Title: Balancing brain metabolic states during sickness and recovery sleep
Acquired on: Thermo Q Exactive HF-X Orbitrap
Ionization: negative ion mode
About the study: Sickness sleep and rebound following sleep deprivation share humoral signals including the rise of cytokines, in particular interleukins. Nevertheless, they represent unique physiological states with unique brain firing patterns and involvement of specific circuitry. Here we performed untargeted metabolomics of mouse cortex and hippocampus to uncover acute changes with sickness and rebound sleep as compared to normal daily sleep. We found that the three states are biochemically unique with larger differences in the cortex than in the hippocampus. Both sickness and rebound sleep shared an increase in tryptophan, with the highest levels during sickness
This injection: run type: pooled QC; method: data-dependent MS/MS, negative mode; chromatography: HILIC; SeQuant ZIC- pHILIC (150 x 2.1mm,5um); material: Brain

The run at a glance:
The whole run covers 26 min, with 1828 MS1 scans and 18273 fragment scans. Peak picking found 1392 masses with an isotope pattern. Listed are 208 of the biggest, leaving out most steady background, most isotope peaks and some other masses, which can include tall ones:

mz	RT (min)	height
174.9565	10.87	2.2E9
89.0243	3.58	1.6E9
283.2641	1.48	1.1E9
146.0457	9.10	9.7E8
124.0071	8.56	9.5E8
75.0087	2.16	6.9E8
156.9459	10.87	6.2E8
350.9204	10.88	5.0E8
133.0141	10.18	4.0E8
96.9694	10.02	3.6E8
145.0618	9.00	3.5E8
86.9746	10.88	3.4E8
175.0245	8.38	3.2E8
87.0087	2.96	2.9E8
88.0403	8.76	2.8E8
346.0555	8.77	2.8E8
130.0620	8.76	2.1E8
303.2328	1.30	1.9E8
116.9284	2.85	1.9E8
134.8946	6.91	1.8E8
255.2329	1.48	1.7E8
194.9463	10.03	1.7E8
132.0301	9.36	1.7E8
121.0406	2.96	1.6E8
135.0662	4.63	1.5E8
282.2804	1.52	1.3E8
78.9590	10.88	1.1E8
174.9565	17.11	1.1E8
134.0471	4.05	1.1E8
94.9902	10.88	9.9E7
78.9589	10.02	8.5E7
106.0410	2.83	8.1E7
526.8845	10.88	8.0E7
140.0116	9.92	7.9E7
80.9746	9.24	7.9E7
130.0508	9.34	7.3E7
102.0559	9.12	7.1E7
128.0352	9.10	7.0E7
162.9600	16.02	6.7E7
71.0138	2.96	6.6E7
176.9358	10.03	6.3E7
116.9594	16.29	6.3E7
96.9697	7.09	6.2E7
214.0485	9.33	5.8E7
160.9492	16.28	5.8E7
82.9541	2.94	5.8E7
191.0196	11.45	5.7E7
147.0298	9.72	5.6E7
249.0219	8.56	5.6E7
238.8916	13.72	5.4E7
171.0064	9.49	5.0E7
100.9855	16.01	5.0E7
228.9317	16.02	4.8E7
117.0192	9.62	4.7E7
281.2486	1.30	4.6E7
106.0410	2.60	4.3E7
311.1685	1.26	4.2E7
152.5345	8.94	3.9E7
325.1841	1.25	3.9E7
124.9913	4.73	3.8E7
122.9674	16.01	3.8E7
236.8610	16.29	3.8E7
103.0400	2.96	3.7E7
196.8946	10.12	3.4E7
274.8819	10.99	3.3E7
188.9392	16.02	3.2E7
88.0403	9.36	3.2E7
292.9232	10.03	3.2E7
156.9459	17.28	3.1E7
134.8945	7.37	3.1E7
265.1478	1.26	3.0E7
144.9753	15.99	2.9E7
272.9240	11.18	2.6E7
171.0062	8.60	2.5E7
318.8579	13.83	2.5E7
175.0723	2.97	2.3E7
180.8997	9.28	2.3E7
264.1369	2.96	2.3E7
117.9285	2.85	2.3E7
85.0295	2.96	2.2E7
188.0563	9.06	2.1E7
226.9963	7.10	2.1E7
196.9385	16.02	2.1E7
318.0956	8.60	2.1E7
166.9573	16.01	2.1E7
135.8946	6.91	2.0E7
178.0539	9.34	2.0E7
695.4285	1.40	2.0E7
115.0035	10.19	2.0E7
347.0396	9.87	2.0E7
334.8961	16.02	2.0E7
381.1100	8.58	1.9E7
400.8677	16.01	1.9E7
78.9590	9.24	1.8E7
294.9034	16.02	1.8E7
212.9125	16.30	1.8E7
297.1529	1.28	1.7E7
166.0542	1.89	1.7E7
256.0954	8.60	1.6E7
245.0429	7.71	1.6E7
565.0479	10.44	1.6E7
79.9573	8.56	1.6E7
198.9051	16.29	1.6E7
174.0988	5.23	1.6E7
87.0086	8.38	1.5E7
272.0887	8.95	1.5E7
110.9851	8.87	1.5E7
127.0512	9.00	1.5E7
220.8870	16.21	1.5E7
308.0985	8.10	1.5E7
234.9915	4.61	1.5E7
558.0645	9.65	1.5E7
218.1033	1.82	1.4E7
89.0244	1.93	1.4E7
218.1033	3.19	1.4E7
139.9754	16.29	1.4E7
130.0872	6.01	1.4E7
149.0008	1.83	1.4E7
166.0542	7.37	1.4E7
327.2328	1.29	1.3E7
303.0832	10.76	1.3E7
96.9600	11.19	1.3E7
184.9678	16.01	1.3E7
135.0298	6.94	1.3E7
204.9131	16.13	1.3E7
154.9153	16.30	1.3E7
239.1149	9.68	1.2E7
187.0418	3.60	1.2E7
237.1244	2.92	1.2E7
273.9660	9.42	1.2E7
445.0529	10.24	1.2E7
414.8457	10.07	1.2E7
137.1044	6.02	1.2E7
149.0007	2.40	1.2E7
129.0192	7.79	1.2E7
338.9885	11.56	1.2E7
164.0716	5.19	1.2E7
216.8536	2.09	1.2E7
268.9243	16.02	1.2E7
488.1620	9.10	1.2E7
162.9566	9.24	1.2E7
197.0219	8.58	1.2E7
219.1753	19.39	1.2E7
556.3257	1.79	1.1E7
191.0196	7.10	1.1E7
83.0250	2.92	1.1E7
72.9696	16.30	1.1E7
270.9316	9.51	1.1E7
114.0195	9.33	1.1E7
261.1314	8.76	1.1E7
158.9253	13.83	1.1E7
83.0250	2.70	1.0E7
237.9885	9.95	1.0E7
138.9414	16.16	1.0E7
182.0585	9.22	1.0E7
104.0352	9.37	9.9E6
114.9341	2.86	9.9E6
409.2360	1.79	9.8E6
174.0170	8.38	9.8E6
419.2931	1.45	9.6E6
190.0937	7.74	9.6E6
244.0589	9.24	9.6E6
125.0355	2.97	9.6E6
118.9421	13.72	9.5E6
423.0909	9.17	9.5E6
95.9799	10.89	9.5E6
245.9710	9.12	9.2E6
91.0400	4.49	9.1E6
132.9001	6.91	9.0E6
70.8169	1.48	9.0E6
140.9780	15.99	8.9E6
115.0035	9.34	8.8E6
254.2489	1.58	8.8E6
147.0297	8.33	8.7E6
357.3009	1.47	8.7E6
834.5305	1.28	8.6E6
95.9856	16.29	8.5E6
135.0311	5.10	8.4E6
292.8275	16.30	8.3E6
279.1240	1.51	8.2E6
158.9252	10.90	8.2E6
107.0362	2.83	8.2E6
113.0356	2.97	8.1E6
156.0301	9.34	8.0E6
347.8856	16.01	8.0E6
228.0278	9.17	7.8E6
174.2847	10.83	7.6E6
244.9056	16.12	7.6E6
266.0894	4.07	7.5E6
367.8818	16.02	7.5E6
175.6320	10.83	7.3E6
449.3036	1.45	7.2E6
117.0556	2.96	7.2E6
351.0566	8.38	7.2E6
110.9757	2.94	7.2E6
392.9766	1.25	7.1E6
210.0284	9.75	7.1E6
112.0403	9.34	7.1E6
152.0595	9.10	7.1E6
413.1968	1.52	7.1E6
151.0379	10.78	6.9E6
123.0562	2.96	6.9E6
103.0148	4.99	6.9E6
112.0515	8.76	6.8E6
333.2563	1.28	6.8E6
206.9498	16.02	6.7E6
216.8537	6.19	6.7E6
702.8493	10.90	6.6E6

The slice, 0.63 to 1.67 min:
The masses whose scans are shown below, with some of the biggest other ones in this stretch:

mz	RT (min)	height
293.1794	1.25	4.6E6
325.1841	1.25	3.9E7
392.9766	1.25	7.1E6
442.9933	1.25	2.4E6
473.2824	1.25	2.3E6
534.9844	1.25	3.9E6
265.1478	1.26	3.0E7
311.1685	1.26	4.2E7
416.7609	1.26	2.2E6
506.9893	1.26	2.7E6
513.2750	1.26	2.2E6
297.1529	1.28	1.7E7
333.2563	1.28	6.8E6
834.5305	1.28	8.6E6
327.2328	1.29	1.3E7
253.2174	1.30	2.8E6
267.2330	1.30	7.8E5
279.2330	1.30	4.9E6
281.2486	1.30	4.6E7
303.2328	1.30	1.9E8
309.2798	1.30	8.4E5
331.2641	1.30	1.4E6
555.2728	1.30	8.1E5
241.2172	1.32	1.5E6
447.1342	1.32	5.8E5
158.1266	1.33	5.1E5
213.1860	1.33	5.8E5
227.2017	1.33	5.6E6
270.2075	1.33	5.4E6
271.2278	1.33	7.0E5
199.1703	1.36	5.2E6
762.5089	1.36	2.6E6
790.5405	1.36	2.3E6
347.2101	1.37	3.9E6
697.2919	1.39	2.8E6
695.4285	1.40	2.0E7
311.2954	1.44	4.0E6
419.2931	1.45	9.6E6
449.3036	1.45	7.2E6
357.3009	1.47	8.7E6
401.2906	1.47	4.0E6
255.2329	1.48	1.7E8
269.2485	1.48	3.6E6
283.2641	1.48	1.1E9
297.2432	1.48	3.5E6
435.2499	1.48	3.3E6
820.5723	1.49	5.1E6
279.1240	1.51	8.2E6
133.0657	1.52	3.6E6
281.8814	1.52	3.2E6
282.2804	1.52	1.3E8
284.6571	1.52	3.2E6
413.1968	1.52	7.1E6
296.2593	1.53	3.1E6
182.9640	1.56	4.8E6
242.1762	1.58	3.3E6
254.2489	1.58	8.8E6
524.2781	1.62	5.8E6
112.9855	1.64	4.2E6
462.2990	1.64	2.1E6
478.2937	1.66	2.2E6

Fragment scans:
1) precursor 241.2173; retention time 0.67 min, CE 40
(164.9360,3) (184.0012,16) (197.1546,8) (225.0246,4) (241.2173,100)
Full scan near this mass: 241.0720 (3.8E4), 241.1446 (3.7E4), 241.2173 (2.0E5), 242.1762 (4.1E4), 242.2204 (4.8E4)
Ion formula probably C15H29O2-.

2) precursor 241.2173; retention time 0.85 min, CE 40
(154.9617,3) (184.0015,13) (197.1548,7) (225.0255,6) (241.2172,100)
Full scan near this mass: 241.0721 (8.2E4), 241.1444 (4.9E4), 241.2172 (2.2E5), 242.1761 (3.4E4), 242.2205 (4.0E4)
C15H29O2-; most likely C15H30O2 as [M-H]-. No structure assigned.

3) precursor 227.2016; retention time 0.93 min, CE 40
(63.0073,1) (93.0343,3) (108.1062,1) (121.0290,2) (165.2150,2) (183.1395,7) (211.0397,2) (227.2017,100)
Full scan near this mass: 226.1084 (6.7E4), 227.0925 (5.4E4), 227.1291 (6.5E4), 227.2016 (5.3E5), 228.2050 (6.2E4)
C14H27O2-; most likely C14H28O2 as [M-H]-. No structure assigned.

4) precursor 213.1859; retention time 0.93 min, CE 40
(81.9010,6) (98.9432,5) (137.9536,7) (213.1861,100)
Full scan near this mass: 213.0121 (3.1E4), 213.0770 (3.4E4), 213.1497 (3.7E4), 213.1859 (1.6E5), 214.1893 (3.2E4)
Ion formula C13H25O2-; adduct and structure open.

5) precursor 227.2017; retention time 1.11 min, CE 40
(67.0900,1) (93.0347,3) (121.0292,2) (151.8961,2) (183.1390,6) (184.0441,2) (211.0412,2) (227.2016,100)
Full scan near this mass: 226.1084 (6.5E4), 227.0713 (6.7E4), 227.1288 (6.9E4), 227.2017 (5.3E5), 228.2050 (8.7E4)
C14H27O2-; most likely C14H28O2 as [M-H]-. No structure assigned.

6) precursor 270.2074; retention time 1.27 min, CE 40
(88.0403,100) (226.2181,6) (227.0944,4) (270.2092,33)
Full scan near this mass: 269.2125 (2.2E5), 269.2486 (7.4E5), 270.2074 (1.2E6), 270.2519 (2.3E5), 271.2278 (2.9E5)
Likely N-Dodecanoyl-N-methylglycine, CCCCCCCCCCCC(=O)N(C)CC(=O)O or a close isomer (C15H29NO3, [M-H]-). Class: Carboxylic acids and derivatives.
Assigned peaks:
- 88.0403 C3H6NO2- (loss of C12H22O)
- 226.2181 C14H28NO- (loss of CO2)
- 270.2092 C15H28NO3- (precursor)

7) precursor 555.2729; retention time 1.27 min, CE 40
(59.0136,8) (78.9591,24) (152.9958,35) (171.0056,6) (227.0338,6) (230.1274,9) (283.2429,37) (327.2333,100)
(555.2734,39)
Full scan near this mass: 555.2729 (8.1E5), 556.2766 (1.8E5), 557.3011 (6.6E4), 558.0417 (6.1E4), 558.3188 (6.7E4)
lysophosphatidylglycerol; LPG 22:6; C28H45O9P; [M-H]-.
Assigned peaks:
- 59.0136 C2H3O2-
- 78.9591 O3P-
- 152.9958 C3H6O5P-
- 171.0056 C3H8O6P-
- 227.0338 C13H7O4-
- 283.2429 C21H31-
- 327.2333 C22H31O2-
- 555.2734 C28H44O9P- (precursor)

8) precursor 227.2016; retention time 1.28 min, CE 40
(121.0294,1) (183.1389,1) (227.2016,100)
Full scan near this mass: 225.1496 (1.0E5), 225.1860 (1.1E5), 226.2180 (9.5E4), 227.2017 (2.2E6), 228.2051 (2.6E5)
C14H27O2-; most likely C14H28O2 as [M-H]-. No structure assigned.
Ranked candidates for C14H28O2 [M-H]-:
- Hexanal octane-1,3-diol acetal, CCCCCC1CCOC(CCCCC)O1 0.11
- not listed 0.89
Assigned peaks:
- 183.1389 C11H19O2- (loss of C3H8)
- 227.2016 C14H27O2- (precursor)

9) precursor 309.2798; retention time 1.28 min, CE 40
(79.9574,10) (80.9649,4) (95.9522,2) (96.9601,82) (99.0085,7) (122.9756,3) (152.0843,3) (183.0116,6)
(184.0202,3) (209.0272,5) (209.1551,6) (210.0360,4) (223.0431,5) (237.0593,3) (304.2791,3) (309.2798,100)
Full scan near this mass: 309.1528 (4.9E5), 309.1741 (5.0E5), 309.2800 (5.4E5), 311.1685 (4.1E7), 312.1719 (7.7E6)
Ion formula probably C20H37O2-. The spectrum may be mixed.

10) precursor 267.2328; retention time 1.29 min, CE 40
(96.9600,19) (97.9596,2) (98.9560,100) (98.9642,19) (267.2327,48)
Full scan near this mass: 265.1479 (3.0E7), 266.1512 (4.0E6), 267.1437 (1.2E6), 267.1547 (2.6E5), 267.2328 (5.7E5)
Ion formula C17H31O2-; adduct and structure open. Possibly formed in the source. The spectrum may be mixed.

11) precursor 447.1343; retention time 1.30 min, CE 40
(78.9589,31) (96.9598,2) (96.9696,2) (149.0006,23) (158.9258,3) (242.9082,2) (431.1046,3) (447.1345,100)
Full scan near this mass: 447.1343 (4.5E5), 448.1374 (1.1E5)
Ion formula probably C19H29O8P2-.
Ranked candidates for C19H30O8P2 [M-H]-:
- CC(C)(C)c1ccc(OP2(=O)OCC3(COP(=O)(O)OC3)CO2)c(C(C)(C)C)c1 0.47
- not listed 0.53
Assigned peaks:
- 78.9589 O3P-
- 96.9696 H2O4P-
- 149.0006 C4H6O4P-
- 447.1345 C19H29O8P2- (precursor)

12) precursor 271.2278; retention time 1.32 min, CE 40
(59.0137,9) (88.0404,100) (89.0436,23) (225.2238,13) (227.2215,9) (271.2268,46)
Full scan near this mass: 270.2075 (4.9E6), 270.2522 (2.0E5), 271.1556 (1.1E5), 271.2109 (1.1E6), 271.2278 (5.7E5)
Ion formula probably C16H31O3-. Much of the strong signal is not assigned to this ion. The spectrum may be mixed.

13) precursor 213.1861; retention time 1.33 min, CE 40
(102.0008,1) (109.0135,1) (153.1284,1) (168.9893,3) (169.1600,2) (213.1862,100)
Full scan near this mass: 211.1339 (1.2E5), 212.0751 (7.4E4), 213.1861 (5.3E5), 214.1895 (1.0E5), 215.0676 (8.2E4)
C13H25O2-; most likely C13H26O2 as [M-H]-. No structure assigned.

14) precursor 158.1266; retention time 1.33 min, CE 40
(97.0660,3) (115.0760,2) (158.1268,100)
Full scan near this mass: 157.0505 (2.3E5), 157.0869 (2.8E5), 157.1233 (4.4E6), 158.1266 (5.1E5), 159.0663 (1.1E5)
C9H17O2-; most likely C9H18O2 as [M-H]-. No structure assigned. The selected precursor is its M+1 isotope peak.

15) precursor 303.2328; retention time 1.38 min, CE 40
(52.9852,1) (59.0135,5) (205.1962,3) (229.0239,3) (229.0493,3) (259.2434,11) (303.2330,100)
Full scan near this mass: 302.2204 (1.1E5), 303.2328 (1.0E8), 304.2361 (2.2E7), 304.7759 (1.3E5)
Ion formula C20H31O2-; adduct and structure open. Class: Fatty Acyls. Possibly formed in the source.
Assigned peaks:
- 59.0135 C2H3O2-
- 205.1962 C15H25- (loss of C5H6O2)
- 259.2434 C19H31- (loss of CO2)
- 303.2330 C20H31O2- (precursor)

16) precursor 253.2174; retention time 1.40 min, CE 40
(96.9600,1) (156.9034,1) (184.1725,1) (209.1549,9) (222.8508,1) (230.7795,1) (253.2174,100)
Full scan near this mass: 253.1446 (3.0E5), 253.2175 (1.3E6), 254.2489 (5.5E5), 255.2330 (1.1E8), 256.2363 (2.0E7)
Ion formula C16H29O2-; adduct and structure open. Possibly formed in the source.
Assigned peaks:
- 209.1549 C13H21O2- (loss of C3H8)
- 253.2174 C16H29O2- (precursor)

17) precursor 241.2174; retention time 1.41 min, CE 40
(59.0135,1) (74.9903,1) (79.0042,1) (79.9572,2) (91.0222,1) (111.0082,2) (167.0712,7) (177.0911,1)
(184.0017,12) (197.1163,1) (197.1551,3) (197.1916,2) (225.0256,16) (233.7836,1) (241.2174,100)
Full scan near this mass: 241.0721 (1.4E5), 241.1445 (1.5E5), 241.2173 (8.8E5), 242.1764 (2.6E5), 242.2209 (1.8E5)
Ion formula probably C15H29O2-.

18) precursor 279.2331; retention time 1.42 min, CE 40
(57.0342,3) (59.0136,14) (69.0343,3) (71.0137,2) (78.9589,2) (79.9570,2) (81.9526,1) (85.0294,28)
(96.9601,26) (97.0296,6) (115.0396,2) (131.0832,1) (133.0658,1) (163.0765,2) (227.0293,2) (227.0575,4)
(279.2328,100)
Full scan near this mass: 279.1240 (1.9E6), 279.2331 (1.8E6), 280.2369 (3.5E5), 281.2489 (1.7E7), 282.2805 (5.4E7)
Ion formula C18H31O2-; adduct and structure open. Class: Fatty Acyls. Possibly formed in the source.
Assigned peaks:
- 57.0342 C3H5O-
- 59.0136 C2H3O2-
- 69.0343 C4H5O-
- 71.0137 C3H3O2-
- 85.0294 C4H5O2- (loss of C14H26)
- 97.0296 C5H5O2- (loss of C13H26)
- 133.0658 C9H9O-
- 279.2328 C18H31O2- (precursor)

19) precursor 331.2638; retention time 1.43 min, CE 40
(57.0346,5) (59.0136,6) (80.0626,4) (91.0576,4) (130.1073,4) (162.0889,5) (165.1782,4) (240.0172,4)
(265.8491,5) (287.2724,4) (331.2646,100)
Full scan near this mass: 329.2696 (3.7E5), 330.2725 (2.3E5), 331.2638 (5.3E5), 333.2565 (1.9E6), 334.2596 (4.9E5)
C22H35O2-; most likely C22H36O2 as [M-H]-. No structure assigned.

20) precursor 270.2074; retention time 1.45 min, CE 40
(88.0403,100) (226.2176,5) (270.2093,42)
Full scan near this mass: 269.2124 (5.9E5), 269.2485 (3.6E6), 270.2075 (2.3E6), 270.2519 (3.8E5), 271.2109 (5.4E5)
Likely N-Dodecanoyl-N-methylglycine, CCCCCCCCCCCC(=O)N(C)CC(=O)O or a close isomer (C15H29NO3, [M-H]-). Class: Carboxylic acids and derivatives.
Assigned peaks:
- 88.0403 C3H6NO2- (loss of C12H22O)
- 226.2176 C14H28NO- (loss of CO2)
- 270.2093 C15H28NO3- (precursor)

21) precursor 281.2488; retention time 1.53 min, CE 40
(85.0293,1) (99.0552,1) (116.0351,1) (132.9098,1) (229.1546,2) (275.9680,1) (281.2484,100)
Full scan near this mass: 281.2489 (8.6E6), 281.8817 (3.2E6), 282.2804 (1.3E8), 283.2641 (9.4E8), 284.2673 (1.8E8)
Ion formula C18H33O2-; adduct and structure open. This scan alone may not settle the call.

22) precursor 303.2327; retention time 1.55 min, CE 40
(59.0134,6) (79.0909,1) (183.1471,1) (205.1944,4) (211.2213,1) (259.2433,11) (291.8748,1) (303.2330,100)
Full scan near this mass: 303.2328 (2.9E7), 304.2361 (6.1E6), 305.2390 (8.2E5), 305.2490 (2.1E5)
C20H31O2-; most likely C20H32O2 as [M-H]-. No structure assigned. This scan alone may not settle the call.
Assigned peaks:
- 59.0134 C2H3O2-
- 259.2433 C19H31- (loss of CO2)
- 303.2330 C20H31O2- (precursor)

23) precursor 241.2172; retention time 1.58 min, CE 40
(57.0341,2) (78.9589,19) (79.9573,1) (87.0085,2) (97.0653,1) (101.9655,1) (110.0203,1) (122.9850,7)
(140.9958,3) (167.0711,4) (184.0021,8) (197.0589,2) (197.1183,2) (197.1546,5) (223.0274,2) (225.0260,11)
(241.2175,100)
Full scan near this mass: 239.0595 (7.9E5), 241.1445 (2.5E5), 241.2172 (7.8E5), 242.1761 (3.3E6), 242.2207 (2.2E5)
C15H29O2-; most likely C15H30O2 as [M-H]-. No structure assigned.

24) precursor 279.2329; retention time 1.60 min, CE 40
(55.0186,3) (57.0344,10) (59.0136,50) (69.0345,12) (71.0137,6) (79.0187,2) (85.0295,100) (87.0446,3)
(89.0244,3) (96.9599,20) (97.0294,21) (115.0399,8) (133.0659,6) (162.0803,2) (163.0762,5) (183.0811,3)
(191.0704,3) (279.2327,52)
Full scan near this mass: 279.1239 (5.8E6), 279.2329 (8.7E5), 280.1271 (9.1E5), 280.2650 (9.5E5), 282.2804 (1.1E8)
C18H31O2-; most likely C18H32O2 as [M-H]-. No structure assigned. Class: Fatty Acyls.
Assigned peaks:
- 57.0344 C3H5O-
- 59.0136 C2H3O2-
- 69.0345 C4H5O-
- 71.0137 C3H3O2-
- 85.0295 C4H5O2- (loss of C14H26)
- 97.0294 C5H5O2- (loss of C13H26)
- 133.0659 C9H9O-
- 279.2327 C18H31O2- (precursor)

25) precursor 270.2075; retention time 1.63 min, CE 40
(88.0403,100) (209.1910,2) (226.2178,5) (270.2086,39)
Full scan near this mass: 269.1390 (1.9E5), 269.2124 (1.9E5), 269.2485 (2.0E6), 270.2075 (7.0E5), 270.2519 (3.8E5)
Likely N-Dodecanoyl-N-methylglycine, CCCCCCCCCCCC(=O)N(C)CC(=O)O or a close isomer (C15H29NO3, [M-H]-). Class: Carboxylic acids and derivatives.
Assigned peaks:
- 88.0403 C3H6NO2- (loss of C12H22O)
- 226.2178 C14H28NO- (loss of CO2)
- 270.2086 C15H28NO3- (precursor)

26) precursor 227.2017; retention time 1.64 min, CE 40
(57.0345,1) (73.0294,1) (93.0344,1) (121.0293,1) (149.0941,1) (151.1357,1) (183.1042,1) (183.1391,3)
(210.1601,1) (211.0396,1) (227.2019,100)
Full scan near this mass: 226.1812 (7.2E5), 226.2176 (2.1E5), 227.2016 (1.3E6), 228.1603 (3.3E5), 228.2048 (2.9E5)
C14H27O2-; most likely C14H28O2 as [M-H]-. No structure assigned.

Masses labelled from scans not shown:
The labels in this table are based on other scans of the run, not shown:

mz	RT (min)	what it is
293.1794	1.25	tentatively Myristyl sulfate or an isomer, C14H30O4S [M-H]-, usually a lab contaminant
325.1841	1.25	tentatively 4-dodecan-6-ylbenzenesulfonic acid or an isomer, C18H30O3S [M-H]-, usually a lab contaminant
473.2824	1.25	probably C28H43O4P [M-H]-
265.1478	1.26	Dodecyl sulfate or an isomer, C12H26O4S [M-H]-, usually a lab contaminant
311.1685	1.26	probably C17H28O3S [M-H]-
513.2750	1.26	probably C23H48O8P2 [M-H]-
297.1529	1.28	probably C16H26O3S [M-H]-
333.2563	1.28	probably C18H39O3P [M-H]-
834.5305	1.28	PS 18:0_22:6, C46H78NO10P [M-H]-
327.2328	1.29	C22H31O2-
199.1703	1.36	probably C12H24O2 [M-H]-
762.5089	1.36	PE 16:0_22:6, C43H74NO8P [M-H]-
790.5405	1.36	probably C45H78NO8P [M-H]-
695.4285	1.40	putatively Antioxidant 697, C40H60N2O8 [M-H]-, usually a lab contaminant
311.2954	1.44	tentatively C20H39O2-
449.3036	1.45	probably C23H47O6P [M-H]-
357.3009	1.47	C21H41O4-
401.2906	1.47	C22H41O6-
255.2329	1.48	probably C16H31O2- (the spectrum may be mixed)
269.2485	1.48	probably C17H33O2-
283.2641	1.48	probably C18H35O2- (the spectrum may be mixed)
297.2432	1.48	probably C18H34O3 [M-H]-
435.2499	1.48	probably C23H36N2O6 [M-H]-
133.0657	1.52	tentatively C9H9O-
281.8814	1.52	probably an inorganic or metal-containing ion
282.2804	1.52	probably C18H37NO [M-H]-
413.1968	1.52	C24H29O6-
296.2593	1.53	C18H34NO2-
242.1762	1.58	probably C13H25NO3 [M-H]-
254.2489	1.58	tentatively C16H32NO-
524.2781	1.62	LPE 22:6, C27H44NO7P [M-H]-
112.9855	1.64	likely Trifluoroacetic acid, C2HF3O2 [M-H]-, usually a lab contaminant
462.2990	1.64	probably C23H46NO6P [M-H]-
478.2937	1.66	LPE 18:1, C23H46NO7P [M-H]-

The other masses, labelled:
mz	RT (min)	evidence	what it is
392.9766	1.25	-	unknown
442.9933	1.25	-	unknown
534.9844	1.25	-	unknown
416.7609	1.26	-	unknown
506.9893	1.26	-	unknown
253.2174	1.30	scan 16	C16H29O2-
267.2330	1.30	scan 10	probably C17H31O2- (the spectrum may be mixed)
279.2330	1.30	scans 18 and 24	probably C18H32O2 [M-H]-
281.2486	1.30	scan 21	probably C18H33O2-
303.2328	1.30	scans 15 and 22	probably C20H32O2 [M-H]-
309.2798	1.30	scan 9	tentatively C20H37O2- (the spectrum may be mixed)
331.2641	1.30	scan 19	probably C22H36O2 [M-H]-
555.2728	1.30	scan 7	LPG 22:6, C28H45O9P [M-H]-
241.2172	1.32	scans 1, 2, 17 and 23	probably C15H30O2 [M-H]-
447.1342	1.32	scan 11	tentatively C19H29O8P2-
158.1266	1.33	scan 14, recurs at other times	perhaps an isotope peak of C9H17O2- (perhaps background, or a peak's tail)
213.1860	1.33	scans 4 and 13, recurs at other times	probably C13H26O2 [M-H]- (perhaps background, or a peak's tail)
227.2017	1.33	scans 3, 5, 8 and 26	probably C14H28O2 [M-H]-
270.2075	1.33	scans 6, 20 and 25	likely N-Dodecanoyl-N-methylglycine or an isomer, C15H29NO3 [M-H]-, usually a lab contaminant
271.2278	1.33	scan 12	tentatively C16H31O3- (the spectrum may be mixed)
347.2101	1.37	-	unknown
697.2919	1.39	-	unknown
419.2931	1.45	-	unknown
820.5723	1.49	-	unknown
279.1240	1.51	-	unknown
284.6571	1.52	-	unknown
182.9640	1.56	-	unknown